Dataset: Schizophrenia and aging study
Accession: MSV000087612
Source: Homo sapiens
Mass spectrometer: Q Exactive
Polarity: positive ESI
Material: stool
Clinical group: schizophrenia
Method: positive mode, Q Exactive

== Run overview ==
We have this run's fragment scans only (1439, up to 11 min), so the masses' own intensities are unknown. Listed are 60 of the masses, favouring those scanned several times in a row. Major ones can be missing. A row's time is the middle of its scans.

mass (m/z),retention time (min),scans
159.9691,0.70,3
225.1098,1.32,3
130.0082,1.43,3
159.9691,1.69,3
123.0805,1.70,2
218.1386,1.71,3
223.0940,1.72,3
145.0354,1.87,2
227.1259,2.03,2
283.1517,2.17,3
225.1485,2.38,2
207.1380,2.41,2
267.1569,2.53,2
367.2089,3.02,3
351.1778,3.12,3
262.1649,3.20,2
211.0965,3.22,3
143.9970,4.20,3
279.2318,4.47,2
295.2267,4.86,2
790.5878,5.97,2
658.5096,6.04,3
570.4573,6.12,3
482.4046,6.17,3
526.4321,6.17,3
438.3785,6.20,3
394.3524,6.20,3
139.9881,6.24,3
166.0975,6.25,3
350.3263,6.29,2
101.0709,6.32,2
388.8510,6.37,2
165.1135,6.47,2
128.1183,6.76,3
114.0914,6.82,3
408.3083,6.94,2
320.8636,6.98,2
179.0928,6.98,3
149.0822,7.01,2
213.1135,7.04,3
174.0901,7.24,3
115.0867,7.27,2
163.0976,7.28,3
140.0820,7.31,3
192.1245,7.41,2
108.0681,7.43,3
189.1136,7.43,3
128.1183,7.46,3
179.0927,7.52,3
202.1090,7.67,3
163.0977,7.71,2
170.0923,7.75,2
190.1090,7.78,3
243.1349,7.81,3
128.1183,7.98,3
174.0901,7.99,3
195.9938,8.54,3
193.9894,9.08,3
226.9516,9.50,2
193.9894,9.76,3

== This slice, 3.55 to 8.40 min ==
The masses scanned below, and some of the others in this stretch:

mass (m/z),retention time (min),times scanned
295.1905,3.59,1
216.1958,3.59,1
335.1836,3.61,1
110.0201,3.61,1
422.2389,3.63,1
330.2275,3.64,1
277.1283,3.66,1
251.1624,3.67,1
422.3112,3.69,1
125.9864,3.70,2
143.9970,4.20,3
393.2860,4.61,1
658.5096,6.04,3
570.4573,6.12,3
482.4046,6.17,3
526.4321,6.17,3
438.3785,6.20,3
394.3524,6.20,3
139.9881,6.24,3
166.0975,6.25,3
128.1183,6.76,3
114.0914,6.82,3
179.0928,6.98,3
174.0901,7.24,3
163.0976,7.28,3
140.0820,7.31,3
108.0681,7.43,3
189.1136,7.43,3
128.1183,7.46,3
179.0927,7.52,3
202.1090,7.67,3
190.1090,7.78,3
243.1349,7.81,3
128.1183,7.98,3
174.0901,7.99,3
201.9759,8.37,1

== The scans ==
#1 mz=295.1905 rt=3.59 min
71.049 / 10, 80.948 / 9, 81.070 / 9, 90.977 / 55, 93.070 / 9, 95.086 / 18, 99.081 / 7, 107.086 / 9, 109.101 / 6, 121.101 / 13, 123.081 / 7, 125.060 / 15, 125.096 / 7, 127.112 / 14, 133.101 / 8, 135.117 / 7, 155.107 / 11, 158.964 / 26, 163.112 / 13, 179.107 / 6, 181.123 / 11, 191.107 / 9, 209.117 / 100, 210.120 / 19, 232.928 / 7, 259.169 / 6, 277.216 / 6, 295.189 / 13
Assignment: Assigned ions: 209.117 C12H17O3+, 163.112 C11H15O+, 127.112 C8H15O+, 125.060 C7H9O2+, 121.101 C9H13+, 95.086 C7H11+. C17H27O4+; most likely C17H26O4 as [M+H]+. No structure assigned.

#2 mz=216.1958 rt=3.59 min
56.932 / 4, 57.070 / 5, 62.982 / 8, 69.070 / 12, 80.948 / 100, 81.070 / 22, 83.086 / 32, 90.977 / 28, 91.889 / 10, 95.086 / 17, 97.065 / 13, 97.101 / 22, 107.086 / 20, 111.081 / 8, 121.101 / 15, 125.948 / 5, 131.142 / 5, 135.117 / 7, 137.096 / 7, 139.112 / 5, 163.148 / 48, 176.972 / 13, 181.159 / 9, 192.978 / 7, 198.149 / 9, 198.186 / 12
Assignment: Losses from the precursor: H2O to 198.186. Fragment formulas: 163.148 C12H19+, 97.101 C7H13+, 83.086 C6H11+. Composition C12H26NO2+; not identified further.

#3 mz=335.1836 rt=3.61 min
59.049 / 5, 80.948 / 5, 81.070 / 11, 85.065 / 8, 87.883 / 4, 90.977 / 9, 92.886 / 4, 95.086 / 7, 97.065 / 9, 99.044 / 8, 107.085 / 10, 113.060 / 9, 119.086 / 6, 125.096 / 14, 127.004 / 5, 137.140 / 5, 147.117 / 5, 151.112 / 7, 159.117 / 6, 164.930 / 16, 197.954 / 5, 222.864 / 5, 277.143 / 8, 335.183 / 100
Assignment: C17H28NaO5+; most likely C17H28O5 as [M+Na]+. No structure assigned. This ion alone may not settle the call.

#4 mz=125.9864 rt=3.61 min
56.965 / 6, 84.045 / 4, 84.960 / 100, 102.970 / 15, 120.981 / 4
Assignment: Probably not a sample metabolite as such: calcium adduct ion, CaC3H4NO2+.

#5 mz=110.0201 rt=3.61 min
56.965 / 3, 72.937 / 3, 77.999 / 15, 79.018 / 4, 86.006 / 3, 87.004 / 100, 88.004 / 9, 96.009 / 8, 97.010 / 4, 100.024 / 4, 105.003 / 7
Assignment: Likely inorganic or metal-containing ion. A better scan would help confirm this.

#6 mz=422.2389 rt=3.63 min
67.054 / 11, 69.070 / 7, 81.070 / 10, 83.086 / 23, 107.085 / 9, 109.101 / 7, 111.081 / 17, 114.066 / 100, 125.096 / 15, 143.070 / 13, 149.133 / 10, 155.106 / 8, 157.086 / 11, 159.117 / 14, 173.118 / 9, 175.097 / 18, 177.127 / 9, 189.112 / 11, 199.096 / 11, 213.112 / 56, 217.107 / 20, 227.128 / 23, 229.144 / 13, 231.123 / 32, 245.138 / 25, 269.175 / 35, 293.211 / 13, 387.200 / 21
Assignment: Composition C19H36NO9+; not identified further. Class: Glycerolipids. A better scan would help confirm this.

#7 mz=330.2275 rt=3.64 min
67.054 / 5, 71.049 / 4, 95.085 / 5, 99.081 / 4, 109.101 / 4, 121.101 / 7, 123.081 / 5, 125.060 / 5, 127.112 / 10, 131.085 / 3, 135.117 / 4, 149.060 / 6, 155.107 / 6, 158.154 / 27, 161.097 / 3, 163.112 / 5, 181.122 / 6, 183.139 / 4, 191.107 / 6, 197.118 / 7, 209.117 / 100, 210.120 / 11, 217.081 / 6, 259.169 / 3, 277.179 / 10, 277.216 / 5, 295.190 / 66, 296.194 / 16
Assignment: Comes out with scan 3, and the two masses fit one molecule, C17H28O5, as [M+Na]+ there and [M+NH4]+ here. So this ion is probably C17H32NO5+.

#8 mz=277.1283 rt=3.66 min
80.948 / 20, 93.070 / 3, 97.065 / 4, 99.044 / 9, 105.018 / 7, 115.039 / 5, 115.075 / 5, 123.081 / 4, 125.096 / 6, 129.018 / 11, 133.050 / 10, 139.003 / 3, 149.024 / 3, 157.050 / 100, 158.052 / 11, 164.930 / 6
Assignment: Peaks explained: 157.050 C7H9O4+, 133.050 C5H9O4+, 129.018 C5H5O4+, 125.096 C8H13O+, 105.018 C3H5O4+, 99.044 C5H7O2+. [M+H]+ of C12H20O7, probably Triethyl citrate, CCOC(=O)CC(O)(CC(=O)OCC)C(=O)OCC. Class: Carboxylic acids and derivatives.
Structure candidates for C12H20O7 [M+H]+, most likely first:
- 0.80 Triethyl citrate, CCOC(=O)CC(O)(CC(=O)OCC)C(=O)OCC
- 0.20 none of these

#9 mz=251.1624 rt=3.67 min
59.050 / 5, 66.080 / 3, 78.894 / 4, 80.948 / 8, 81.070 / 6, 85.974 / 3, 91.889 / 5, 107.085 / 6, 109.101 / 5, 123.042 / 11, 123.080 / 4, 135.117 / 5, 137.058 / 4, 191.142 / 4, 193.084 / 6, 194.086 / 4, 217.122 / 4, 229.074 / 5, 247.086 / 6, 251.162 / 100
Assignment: Losses from the precursor: C2H4O2 to 191.142. Tentative composition C13H24NaO3+. A better scan would help confirm this.

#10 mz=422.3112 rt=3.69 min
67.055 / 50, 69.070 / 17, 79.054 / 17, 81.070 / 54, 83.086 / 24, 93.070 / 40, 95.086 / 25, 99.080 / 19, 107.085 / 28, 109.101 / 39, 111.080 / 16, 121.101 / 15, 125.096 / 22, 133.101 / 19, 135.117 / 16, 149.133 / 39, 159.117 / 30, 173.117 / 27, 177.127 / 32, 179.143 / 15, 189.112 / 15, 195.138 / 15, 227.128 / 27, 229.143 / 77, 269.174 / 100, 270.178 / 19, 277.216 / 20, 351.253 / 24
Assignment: Assigned ions: 229.143 C12H21O4+, 93.070 C7H9+, 81.070 C6H9+, 67.055 C5H7+. Composition C21H44NO7+; not identified further. Class: Fatty Acyls.

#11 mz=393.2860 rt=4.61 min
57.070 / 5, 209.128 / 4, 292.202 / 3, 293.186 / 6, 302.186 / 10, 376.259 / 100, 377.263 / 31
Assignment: Losses from the precursor: NH3 to 376.259. Tentatively CC(C)(C)C(=O)Nc1cc(NC(=O)C(C)(C)C)cc(NC(=O)C(C)(C)C)c1 (C21H33N3O3, [M+NH4]+). Class: Benzene and substituted derivatives.
Structure candidates for C21H33N3O3 [M+NH4]+, most likely first:
- 0.67 CC(C)(C)C(=O)Nc1cc(NC(=O)C(C)(C)C)cc(NC(=O)C(C)(C)C)c1
- 0.05 N-[3,5-bis(2-methylbutanoylamino)phenyl]-2-methylbutanamide, CCC(C)C(=O)Nc1cc(NC(=O)C(C)CC)cc(NC(=O)C(C)CC)c1
- 0.28 none of these

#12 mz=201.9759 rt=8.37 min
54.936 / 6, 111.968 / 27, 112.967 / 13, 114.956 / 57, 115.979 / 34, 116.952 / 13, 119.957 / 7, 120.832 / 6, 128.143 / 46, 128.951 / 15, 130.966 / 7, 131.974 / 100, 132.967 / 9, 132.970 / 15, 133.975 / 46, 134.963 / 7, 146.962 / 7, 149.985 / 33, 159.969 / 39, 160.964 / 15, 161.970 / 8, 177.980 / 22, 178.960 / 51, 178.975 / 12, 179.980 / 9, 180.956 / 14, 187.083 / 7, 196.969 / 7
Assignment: Likely inorganic or metal-containing ion.

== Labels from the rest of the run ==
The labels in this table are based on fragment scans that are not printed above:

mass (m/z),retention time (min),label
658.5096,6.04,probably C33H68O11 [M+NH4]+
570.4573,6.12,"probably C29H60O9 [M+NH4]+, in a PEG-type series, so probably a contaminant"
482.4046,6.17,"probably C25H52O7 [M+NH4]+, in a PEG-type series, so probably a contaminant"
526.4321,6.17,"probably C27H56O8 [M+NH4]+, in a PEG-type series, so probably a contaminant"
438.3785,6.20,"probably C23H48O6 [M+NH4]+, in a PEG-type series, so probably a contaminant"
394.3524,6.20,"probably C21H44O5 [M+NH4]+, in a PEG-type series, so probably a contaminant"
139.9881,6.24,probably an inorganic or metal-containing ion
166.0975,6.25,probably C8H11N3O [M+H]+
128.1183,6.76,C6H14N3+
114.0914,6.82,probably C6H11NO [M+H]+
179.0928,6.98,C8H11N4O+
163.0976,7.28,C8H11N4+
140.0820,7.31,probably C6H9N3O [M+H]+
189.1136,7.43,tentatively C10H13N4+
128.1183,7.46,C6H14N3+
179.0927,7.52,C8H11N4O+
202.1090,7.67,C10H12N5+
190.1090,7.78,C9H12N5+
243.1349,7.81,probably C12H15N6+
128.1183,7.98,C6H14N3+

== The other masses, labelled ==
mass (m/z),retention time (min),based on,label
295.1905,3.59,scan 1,probably C17H26O4 [M+H]+
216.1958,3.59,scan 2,C12H26NO2+
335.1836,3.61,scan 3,probably C17H28O5 [M+Na]+
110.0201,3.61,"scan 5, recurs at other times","probably an inorganic or metal-containing ion (perhaps background, or a peak's tail)"
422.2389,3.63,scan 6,probably C19H36NO9+
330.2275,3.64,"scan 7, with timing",probably [M+NH4]+ of the molecule that gives 335.1836 (C17H28O5)
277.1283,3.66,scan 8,"likely Triethyl citrate, C12H20O7 [M+H]+, usually a lab contaminant"
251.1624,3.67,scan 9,tentatively C13H24NaO3+
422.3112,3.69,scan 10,C21H44NO7+
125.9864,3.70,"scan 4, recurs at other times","probably a calcium adduct ion (perhaps background, or a peak's tail)"
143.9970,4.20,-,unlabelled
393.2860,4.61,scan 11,"tentatively CC(C)(C)C(=O)Nc1cc(NC(=O)C(C)(C)C)cc(NC(=O)C(C)(C)C)c1, C21H33N3O3 [M+NH4]+, usually a lab contaminant"
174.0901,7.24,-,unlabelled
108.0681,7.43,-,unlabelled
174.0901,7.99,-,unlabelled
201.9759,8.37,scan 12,probably an inorganic or metal-containing ion

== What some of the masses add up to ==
- At 3.61 min, 2 masses probably come from one molecule, C17H28O5: 335.1836 [M+Na]+ and 330.2275 [M+NH4]+.